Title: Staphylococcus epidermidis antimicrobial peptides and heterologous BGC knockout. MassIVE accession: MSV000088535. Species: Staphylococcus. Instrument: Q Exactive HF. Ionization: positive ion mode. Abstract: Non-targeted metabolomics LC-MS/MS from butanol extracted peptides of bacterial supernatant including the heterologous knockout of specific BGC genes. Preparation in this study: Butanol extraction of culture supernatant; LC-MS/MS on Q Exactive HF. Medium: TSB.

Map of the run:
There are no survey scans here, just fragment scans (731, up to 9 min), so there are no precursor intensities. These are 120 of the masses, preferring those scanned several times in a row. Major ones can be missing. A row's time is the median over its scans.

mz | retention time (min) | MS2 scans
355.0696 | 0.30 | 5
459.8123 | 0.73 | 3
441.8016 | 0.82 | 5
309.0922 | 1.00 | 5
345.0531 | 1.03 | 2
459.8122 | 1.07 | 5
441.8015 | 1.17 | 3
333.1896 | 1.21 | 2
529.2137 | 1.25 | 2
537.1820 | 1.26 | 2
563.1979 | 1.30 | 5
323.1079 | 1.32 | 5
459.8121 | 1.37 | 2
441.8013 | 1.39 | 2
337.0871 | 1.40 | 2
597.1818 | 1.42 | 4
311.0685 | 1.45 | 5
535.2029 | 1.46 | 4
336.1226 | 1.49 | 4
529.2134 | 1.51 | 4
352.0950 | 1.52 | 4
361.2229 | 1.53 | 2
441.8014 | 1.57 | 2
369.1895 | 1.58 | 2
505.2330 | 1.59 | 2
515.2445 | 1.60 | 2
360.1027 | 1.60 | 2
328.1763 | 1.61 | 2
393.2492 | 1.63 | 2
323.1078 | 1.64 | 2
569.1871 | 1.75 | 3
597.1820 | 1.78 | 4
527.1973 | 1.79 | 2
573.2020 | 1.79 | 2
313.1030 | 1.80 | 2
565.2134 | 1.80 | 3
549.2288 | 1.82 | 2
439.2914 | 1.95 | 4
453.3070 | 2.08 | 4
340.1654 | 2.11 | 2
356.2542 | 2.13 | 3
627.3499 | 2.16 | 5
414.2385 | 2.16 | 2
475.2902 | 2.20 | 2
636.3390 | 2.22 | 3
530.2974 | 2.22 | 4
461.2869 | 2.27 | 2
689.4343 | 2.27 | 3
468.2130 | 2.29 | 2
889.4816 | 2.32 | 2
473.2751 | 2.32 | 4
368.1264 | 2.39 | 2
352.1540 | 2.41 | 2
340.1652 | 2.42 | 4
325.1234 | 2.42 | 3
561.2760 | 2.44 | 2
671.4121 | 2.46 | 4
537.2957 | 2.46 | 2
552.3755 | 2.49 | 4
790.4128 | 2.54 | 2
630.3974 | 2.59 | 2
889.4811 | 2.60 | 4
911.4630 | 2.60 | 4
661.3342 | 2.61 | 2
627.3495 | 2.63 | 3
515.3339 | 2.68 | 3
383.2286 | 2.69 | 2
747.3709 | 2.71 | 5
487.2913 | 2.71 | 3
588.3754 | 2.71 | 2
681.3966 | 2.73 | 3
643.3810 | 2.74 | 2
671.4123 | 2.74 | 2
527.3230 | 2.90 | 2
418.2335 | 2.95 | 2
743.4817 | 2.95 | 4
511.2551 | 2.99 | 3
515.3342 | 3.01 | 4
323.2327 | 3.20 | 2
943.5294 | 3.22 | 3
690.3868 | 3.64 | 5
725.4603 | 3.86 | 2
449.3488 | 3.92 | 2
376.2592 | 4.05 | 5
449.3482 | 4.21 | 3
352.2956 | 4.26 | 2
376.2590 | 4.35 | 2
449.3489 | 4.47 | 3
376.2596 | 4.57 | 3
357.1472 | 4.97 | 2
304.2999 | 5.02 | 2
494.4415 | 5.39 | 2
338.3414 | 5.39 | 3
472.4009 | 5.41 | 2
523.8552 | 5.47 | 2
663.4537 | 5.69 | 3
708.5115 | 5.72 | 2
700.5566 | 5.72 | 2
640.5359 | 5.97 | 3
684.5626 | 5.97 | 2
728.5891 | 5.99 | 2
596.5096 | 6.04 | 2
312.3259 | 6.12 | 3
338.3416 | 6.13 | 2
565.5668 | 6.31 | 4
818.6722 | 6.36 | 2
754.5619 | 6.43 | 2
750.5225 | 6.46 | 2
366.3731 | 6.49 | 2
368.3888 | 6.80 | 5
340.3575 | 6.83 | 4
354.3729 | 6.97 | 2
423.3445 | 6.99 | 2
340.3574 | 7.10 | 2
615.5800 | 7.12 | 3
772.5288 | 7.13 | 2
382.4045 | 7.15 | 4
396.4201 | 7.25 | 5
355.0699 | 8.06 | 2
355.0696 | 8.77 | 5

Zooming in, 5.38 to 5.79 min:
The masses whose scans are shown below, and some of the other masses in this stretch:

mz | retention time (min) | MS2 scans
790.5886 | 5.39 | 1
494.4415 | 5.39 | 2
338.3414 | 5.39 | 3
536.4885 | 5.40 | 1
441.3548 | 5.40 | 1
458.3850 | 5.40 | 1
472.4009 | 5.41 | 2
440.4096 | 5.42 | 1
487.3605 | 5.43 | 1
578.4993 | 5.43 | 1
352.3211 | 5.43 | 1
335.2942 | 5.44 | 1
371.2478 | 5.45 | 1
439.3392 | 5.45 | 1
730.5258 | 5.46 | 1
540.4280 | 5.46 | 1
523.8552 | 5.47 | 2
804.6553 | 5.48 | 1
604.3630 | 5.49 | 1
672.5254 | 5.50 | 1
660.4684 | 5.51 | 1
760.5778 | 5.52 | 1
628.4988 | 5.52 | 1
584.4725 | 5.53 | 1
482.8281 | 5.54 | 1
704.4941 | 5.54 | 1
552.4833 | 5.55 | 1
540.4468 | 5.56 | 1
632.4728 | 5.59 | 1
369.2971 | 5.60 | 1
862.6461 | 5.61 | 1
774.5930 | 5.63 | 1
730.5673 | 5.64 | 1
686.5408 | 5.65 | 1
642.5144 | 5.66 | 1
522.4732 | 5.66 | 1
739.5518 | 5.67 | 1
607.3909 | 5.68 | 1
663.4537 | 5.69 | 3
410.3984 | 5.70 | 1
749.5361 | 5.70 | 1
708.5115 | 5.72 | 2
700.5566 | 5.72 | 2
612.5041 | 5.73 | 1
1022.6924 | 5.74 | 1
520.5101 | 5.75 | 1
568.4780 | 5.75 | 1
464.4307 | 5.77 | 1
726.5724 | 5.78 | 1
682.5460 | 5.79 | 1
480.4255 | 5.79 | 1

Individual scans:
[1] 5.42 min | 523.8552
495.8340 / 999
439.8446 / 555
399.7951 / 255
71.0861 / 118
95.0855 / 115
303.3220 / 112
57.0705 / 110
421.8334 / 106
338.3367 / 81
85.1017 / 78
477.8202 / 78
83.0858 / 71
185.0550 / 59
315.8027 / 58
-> Likely inorganic or metal-containing ion.

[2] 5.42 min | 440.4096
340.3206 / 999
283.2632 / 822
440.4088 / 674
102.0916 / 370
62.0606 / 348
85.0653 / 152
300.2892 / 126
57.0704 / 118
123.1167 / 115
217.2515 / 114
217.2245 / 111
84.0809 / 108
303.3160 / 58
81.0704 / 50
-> Likely formula C27H53NO3 ([M+H]+, ion C27H54NO3+).
Chance of each structure for C27H53NO3 [M+H]+: CCCCCCCCCCCCCCCC(=O)OCCN1C(C)(C)CC(O)CC1(C)C (in silico) (0.20) | none of these (0.80)
Peak formulas, by exact mass: 57.0704 = C4H9+ | 62.0606 = C2H8NO+ | 81.0704 = C6H9+ | 84.0809 = C5H10N+ | 85.0653 = C5H9O+ | 102.0916 = C5H12NO+ | 123.1167 = C9H15+ | 283.2632 = C18H35O2+ | 440.4088 = C27H54NO3+ (precursor)

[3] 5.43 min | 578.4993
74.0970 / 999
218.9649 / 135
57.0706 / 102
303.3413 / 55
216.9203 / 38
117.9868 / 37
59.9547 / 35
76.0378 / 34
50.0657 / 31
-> By mass alone: 74.0970 C4H12N+. Tentative formulas, best first: C32H68NO7+, score 0.26. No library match.

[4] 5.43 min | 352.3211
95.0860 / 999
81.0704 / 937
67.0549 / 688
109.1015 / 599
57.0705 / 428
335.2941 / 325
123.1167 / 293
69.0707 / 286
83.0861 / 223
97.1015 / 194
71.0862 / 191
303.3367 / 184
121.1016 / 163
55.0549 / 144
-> Likely formula C22H38O2 ([M+NH4]+, ion C22H42NO2+). Class: Fatty Acyls.
Peak formulas, by exact mass: 55.0549 = C4H7+ | 57.0705 = C4H9+ | 67.0549 = C5H7+ | 69.0707 = C5H9+ | 71.0862 = C5H11+ | 81.0704 = C6H9+ | 83.0861 = C6H11+ | 95.0860 = C7H11+ | 97.1015 = C7H13+ | 109.1015 = C8H13+ | 121.1016 = C9H13+ | 123.1167 = C9H15+

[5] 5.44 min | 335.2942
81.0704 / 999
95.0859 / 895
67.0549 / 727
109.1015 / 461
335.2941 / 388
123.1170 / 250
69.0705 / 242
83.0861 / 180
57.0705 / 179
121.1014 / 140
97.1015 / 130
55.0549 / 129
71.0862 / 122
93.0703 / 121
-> Appears at about the same time as scan 4, and the two masses fit one molecule, C22H38O2, as [M+NH4]+ there and [M+H]+ here. That would make the ion C22H39O2+.
Peak formulas, by exact mass: 55.0549 = C4H7+ | 57.0705 = C4H9+ | 67.0549 = C5H7+ | 69.0705 = C5H9+ | 71.0862 = C5H11+ | 81.0704 = C6H9+ | 83.0861 = C6H11+ | 93.0703 = C7H9+ | 95.0859 = C7H11+ | 97.1015 = C7H13+ | 109.1015 = C8H13+ | 121.1014 = C9H13+ | 123.1170 = C9H15+ | 335.2941 = C22H39O2+ (precursor)

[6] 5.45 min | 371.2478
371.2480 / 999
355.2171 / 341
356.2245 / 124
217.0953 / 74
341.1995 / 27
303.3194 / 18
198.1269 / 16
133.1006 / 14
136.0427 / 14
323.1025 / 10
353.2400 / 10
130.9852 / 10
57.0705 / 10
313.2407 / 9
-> Ion formula C26H31N2+; adduct and structure open. This scan alone may not settle the call.
Peak formulas, by exact mass: 133.1006 = C10H13+ | 355.2171 = C25H27N2+ | 371.2480 = C26H31N2+ (precursor)

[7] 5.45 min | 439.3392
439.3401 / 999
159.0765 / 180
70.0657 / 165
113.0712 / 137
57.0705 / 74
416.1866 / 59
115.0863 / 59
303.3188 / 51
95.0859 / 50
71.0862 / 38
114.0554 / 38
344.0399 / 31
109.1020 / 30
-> By mass alone: 159.0765 C6H11N2O3+, 114.0554 C5H8NO2+, 113.0712 C5H9N2O+, 95.0859 C7H11+, 70.0657 C4H8N+, 57.0705 C4H9+. Tentative formulas, best first: C22H43N6O3+, score 0.31. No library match.

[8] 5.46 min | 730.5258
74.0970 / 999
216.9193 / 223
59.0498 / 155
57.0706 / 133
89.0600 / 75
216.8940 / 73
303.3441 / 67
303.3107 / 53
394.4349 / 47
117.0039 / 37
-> Tentative formulas, best first: C43H72NO8+, score 0.57. If right, neutral C43H71NO8, [M+H]+. If C43H72NO8+: fragment formulas: 74.0970 C4H12N+, 59.0498 C3H7O+, 57.0706 C4H9+. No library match.

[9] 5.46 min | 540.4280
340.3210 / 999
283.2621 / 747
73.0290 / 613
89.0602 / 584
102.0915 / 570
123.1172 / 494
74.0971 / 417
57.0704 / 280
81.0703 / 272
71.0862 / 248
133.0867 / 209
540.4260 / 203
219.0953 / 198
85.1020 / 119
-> By mass alone: 133.0867 C6H13O3+, 123.1172 C9H15+, 102.0915 C5H12NO+, 89.0602 C4H9O2+, 81.0703 C6H9+, 74.0971 C4H12N+, 73.0290 C3H5O2+, 71.0862 C5H11+, 57.0704 C4H9+. Formula: undetermined. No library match.

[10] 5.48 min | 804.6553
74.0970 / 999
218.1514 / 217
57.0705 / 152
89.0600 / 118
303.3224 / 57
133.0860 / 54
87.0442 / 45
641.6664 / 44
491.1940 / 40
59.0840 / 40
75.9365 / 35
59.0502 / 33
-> By mass alone: 133.0860 C6H13O3+, 89.0600 C4H9O2+, 74.0970 C4H12N+, 57.0705 C4H9+. Formula: undetermined. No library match.

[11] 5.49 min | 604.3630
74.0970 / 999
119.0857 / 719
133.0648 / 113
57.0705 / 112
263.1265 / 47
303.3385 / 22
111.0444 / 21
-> Tentative formulas, best first: C37H50NO6+, score 0.66. If C37H50NO6+: assigned product ions: 133.0648 C9H9O+, 119.0857 C9H11+, 74.0970 C4H12N+, 57.0705 C4H9+. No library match.

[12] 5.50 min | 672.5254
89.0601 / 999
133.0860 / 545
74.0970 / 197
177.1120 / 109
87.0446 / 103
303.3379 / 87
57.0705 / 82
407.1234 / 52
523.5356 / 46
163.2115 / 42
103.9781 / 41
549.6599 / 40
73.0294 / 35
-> Likely CCCCCCCCCCCCCCOCCOCCOCCOCCOCCOCCOCCOCCOCCOCCO or a close isomer (C34H70O11, [M+NH4]+). Class: Organooxygen compounds.
Peak formulas, by exact mass: 57.0705 = C4H9+ | 87.0446 = C4H7O2+ | 89.0601 = C4H9O2+ | 133.0860 = C6H13O3+ | 177.1120 = C8H17O4+

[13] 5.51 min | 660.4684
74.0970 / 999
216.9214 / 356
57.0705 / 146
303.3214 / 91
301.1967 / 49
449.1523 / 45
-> By mass alone: 74.0970 C4H12N+, 57.0705 C4H9+. Formula: undetermined. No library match.

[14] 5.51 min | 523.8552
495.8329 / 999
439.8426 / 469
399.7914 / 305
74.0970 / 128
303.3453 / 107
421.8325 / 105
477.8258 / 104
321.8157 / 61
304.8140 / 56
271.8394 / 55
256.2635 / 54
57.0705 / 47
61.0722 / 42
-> Likely inorganic or metal-containing ion.

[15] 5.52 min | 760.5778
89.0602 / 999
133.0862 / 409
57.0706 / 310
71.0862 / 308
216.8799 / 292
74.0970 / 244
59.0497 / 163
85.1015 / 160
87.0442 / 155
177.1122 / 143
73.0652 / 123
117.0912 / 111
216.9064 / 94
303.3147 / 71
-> Ion formula C38H82NO13+; adduct and structure open. Class: Organooxygen compounds.
Peak formulas, by exact mass: 57.0706 = C4H9+ | 59.0497 = C3H7O+ | 71.0862 = C5H11+ | 73.0652 = C4H9O+ | 85.1015 = C6H13+ | 87.0442 = C4H7O2+ | 89.0602 = C4H9O2+ | 117.0912 = C6H13O2+ | 133.0862 = C6H13O3+ | 177.1122 = C8H17O4+

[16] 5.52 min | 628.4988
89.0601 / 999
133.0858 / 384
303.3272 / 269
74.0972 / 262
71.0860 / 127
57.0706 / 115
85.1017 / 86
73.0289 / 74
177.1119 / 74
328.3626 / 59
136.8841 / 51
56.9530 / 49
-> Ion formula probably C32H70NO10+. Class: Organooxygen compounds.
Peak formulas, by exact mass: 57.0706 = C4H9+ | 71.0860 = C5H11+ | 73.0289 = C3H5O2+ | 85.1017 = C6H13+ | 89.0601 = C4H9O2+ | 133.0858 = C6H13O3+ | 177.1119 = C8H17O4+

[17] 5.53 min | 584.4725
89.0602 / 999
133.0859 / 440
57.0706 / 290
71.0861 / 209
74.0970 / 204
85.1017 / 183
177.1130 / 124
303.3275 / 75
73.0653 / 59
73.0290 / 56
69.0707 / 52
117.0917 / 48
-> Ion formula C30H66NO9+; adduct and structure open.
Peak formulas, by exact mass: 57.0706 = C4H9+ | 69.0707 = C5H9+ | 71.0861 = C5H11+ | 73.0290 = C3H5O2+ | 73.0653 = C4H9O+ | 85.1017 = C6H13+ | 89.0602 = C4H9O2+ | 117.0917 = C6H13O2+ | 133.0859 = C6H13O3+ | 177.1130 = C8H17O4+

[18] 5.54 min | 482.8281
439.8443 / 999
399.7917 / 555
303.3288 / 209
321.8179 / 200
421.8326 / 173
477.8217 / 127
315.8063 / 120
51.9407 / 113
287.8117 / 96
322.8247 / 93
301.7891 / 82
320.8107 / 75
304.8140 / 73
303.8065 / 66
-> Likely inorganic or metal-containing ion.

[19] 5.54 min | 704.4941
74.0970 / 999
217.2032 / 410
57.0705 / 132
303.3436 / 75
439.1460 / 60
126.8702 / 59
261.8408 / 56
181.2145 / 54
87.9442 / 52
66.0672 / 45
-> By mass alone: 74.0970 C4H12N+, 57.0705 C4H9+. Formula: undetermined. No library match.

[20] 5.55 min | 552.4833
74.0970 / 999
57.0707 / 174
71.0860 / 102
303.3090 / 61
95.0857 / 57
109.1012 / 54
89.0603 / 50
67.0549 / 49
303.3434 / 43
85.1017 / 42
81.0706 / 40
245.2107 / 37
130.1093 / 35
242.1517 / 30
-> Ion formula probably C30H66NO7+. The call may need more than this one scan.
Peak formulas, by exact mass: 57.0707 = C4H9+ | 67.0549 = C5H7+ | 71.0860 = C5H11+ | 85.1017 = C6H13+ | 95.0857 = C7H11+ | 109.1012 = C8H13+

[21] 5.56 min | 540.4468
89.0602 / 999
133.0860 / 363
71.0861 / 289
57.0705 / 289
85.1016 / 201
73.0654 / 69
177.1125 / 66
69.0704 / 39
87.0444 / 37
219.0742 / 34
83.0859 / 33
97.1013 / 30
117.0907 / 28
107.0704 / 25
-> Tentatively CCCCCCCCCCCCCCOCCOCCOCCOCCOCCOCCOCCO or a related isomer (C28H58O8, [M+NH4]+). Class: Organooxygen compounds.
Peak formulas, by exact mass: 57.0705 = C4H9+ | 71.0861 = C5H11+ | 73.0654 = C4H9O+ | 85.1016 = C6H13+

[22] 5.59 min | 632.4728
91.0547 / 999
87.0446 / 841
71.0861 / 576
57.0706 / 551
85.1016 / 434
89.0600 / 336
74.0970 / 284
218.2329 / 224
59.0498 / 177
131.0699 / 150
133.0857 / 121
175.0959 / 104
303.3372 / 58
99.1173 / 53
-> Ion formula probably C34H66NO9+. The call may need more than this one scan.
Peak formulas, by exact mass: 57.0706 = C4H9+ | 59.0498 = C3H7O+ | 71.0861 = C5H11+ | 85.1016 = C6H13+ | 87.0446 = C4H7O2+ | 91.0547 = C7H7+ | 99.1173 = C7H15+ | 131.0699 = C6H11O3+

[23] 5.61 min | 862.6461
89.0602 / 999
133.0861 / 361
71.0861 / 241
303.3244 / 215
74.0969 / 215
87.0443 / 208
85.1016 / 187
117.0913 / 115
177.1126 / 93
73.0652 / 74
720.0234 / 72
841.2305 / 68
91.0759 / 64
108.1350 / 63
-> Ion formula C43H92NO15+; adduct and structure open. Class: Organooxygen compounds.
Peak formulas, by exact mass: 71.0861 = C5H11+ | 73.0652 = C4H9O+ | 85.1016 = C6H13+ | 87.0443 = C4H7O2+ | 89.0602 = C4H9O2+ | 91.0759 = C4H11O2+ | 117.0913 = C6H13O2+ | 133.0861 = C6H13O3+ | 177.1126 = C8H17O4+

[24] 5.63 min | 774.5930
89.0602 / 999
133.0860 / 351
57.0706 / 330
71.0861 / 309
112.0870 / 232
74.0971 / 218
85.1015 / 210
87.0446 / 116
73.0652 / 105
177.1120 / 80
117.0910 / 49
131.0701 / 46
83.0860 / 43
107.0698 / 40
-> Ion formula probably C39H84NO13+.
Peak formulas, by exact mass: 57.0706 = C4H9+ | 71.0861 = C5H11+ | 73.0652 = C4H9O+ | 83.0860 = C6H11+ | 85.1015 = C6H13+ | 87.0446 = C4H7O2+ | 89.0602 = C4H9O2+ | 107.0698 = C4H11O3+ | 117.0910 = C6H13O2+ | 131.0701 = C6H11O3+ | 133.0860 = C6H13O3+ | 177.1120 = C8H17O4+

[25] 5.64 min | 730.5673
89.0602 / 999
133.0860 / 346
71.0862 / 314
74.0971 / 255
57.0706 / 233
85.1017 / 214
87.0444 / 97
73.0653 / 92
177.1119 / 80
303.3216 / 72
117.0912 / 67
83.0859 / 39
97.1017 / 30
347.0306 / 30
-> Ion formula C37H80NO12+; adduct and structure open. Class: Organooxygen compounds.
Peak formulas, by exact mass: 57.0706 = C4H9+ | 71.0862 = C5H11+ | 73.0653 = C4H9O+ | 85.1017 = C6H13+ | 87.0444 = C4H7O2+ | 89.0602 = C4H9O2+ | 117.0912 = C6H13O2+ | 133.0860 = C6H13O3+ | 177.1119 = C8H17O4+

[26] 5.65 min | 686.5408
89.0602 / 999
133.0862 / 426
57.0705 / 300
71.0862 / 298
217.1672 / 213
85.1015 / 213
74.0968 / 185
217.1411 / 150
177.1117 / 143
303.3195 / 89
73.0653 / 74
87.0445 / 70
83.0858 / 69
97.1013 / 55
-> Ion formula C35H76NO11+; adduct and structure open. Class: Organooxygen compounds.
Peak formulas, by exact mass: 57.0705 = C4H9+ | 71.0862 = C5H11+ | 73.0653 = C4H9O+ | 83.0858 = C6H11+ | 85.1015 = C6H13+ | 87.0445 = C4H7O2+ | 89.0602 = C4H9O2+ | 97.1013 = C7H13+ | 133.0862 = C6H13O3+ | 177.1117 = C8H17O4+

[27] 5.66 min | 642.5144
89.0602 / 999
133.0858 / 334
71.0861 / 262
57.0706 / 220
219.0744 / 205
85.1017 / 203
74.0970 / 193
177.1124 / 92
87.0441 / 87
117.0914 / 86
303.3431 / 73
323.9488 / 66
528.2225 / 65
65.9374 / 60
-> Ion formula C33H72NO10+; adduct and structure open. Class: Organooxygen compounds.
Peak formulas, by exact mass: 57.0706 = C4H9+ | 71.0861 = C5H11+ | 85.1017 = C6H13+ | 87.0441 = C4H7O2+ | 89.0602 = C4H9O2+ | 117.0914 = C6H13O2+ | 133.0858 = C6H13O3+ | 177.1124 = C8H17O4+

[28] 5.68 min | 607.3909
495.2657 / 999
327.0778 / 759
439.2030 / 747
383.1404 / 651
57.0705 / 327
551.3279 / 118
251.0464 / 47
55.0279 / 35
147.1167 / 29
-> Likely formula C38H55O4P ([M+H]+, ion C38H56O4P+).

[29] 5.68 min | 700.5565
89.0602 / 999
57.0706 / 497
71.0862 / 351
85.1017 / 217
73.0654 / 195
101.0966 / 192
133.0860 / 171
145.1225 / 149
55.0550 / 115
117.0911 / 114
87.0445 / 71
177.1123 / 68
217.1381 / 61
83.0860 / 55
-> Likely formula C36H74O11 ([M+NH4]+, ion C36H78NO11+). Class: Organooxygen compounds.
Chance of each structure for C36H74O11 [M+NH4]+: CCCCCCCCCCCCCCCCOCCOCCOCCOCCOCCOCCOCCOCCOCCOCCO (0.51) | none of these (0.49)
Peak formulas, by exact mass: 55.0550 = C4H7+ | 57.0706 = C4H9+ | 71.0862 = C5H11+ | 73.0654 = C4H9O+ | 83.0860 = C6H11+ | 85.1017 = C6H13+ | 87.0445 = C4H7O2+ | 89.0602 = C4H9O2+ | 101.0966 = C6H13O+ | 117.0911 = C6H13O2+ | 133.0860 = C6H13O3+ | 145.1225 = C8H17O2+ | 177.1123 = C8H17O4+

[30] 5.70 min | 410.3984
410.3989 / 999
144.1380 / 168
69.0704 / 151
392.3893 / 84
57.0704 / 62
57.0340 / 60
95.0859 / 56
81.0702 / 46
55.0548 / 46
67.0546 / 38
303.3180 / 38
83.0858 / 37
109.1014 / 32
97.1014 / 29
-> Likely formula C26H51NO2 ([M+H]+, ion C26H52NO2+).
Peak formulas, by exact mass: 55.0548 = C4H7+ | 57.0340 = C3H5O+ | 57.0704 = C4H9+ | 67.0546 = C5H7+ | 69.0704 = C5H9+ | 81.0702 = C6H9+ | 83.0858 = C6H11+ | 95.0859 = C7H11+ | 97.1014 = C7H13+ | 109.1014 = C8H13+ | 144.1380 = C8H18NO+ | 392.3893 = C26H50NO+ | 410.3989 = C26H52NO2+ (precursor)

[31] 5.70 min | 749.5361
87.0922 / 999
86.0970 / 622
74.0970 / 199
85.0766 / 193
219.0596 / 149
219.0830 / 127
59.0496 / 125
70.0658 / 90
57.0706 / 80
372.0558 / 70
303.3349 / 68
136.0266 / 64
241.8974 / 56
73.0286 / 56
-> By mass alone: 87.0922 C4H11N2+, 86.0970 C5H12N+, 85.0766 C4H9N2+, 74.0970 C4H12N+, 73.0286 C3H5O2+, 70.0658 C4H8N+, 59.0496 C3H7O+. Formula: undetermined. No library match.

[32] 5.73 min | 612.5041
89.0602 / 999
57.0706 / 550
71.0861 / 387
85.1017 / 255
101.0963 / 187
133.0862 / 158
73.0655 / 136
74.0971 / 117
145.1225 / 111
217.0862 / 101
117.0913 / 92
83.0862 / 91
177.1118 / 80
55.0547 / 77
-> Tentatively CCCCCCCCCCCCOCCOCCOCCOCCOCCOCCOCCOCCOCCCC or a related isomer (C32H66O9, [M+NH4]+). Class: Organooxygen compounds.
Peak formulas, by exact mass: 55.0547 = C4H7+ | 57.0706 = C4H9+ | 71.0861 = C5H11+ | 73.0655 = C4H9O+ | 83.0862 = C6H11+ | 85.1017 = C6H13+ | 101.0963 = C6H13O+ | 117.0913 = C6H13O2+ | 145.1225 = C8H17O2+

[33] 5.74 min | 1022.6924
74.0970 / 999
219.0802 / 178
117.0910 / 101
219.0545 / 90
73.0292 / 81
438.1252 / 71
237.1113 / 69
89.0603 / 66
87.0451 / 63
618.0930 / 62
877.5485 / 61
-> By mass alone: 117.0910 C6H13O2+, 89.0603 C4H9O2+, 74.0970 C4H12N+. Formula: undetermined. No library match.

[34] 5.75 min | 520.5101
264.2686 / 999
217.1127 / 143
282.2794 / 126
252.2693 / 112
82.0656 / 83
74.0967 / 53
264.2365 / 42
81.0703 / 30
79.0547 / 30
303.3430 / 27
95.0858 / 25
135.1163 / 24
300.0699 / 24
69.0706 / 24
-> Fragments are those of a ceramide. Mass fits Cer 18:1;O2/16:0, C34H67NO3, as [M+H-H2O]+.
Peak formulas, by exact mass: 74.0967 = C4H12N+ | 82.0656 = C5H8N+ | 252.2693 = C17H34N+ | 264.2686 = C18H34N+ | 282.2794 = C18H36NO+

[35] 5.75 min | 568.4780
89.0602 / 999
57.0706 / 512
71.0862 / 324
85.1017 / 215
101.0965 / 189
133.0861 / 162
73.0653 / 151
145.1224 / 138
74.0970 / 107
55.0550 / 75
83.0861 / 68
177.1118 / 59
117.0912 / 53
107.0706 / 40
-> Tentatively CCCCCCCCCCCCOCCOCCOCCOCCOCCOCCOCCOCCCC or a related isomer (C30H62O8, [M+NH4]+). Class: Organooxygen compounds.
Peak formulas, by exact mass: 55.0550 = C4H7+ | 57.0706 = C4H9+ | 71.0862 = C5H11+ | 73.0653 = C4H9O+ | 83.0861 = C6H11+ | 85.1017 = C6H13+ | 101.0965 = C6H13O+ | 117.0912 = C6H13O2+ | 145.1224 = C8H17O2+

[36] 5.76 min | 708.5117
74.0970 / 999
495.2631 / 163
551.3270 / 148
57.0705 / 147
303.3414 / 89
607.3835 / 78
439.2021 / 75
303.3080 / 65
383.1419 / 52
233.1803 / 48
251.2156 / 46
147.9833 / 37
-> By mass alone: 74.0970 C4H12N+, 57.0705 C4H9+. Formula: undetermined. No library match.

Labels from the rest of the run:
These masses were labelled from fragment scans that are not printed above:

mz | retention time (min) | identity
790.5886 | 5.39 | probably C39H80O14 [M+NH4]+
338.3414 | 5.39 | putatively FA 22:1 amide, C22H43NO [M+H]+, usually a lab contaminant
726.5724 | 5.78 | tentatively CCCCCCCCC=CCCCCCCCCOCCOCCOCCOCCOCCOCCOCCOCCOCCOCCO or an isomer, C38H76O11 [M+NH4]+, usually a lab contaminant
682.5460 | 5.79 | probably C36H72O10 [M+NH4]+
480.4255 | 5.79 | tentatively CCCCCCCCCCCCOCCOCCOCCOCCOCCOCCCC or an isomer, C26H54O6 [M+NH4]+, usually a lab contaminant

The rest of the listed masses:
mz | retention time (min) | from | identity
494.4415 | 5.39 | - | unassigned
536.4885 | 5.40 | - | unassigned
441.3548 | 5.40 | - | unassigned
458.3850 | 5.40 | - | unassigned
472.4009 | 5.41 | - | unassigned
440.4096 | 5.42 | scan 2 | probably C27H53NO3 [M+H]+
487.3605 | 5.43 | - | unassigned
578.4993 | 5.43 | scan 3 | unassigned
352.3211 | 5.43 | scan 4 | probably C22H38O2 [M+NH4]+
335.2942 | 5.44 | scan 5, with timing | probably [M+H]+ of the molecule that gives 352.3211 (C22H38O2)
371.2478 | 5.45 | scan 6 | probably C26H31N2+
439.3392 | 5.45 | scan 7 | unassigned
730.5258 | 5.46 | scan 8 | unassigned
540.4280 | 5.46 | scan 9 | unassigned
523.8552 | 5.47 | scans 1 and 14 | probably an inorganic or metal-containing ion
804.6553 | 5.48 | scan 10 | unassigned
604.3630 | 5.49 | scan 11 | unassigned
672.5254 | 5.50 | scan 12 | likely CCCCCCCCCCCCCCOCCOCCOCCOCCOCCOCCOCCOCCOCCOCCO or an isomer, C34H70O11 [M+NH4]+, usually a lab contaminant
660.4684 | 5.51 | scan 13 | unassigned
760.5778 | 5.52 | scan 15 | C38H82NO13+
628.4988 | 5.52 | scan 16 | tentatively C32H70NO10+
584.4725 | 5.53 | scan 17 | C30H66NO9+
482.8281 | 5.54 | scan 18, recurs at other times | probably an inorganic or metal-containing ion (perhaps background, or a peak's tail)
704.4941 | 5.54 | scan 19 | unassigned
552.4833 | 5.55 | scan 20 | tentatively C30H66NO7+
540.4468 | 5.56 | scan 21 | tentatively CCCCCCCCCCCCCCOCCOCCOCCOCCOCCOCCOCCO or an isomer, C28H58O8 [M+NH4]+, usually a lab contaminant
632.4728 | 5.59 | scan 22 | tentatively C34H66NO9+
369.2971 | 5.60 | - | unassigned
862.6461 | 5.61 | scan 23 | C43H92NO15+
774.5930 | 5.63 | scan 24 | tentatively C39H84NO13+
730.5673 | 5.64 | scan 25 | C37H80NO12+
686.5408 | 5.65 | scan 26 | C35H76NO11+
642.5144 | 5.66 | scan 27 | C33H72NO10+
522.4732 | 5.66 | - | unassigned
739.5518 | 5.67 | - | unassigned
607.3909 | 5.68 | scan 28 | probably C38H55O4P [M+H]+
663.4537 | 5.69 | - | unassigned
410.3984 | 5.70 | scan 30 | probably C26H51NO2 [M+H]+
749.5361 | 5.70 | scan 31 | unassigned
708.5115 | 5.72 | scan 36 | unassigned
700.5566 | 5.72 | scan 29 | probably C36H74O11 [M+NH4]+
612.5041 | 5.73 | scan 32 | tentatively CCCCCCCCCCCCOCCOCCOCCOCCOCCOCCOCCOCCOCCCC or an isomer, C32H66O9 [M+NH4]+, usually a lab contaminant
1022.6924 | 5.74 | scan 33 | unassigned
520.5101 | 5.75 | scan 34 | Cer 18:1;O2/16:0, C34H67NO3 [M+H-H2O]+
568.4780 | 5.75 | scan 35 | tentatively CCCCCCCCCCCCOCCOCCOCCOCCOCCOCCOCCOCCCC or an isomer, C30H62O8 [M+NH4]+, usually a lab contaminant
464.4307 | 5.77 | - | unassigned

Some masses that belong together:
- At 5.43 min, 2 masses probably come from one molecule, C22H38O2: 352.3211 [M+NH4]+ and 335.2942 [M+H]+.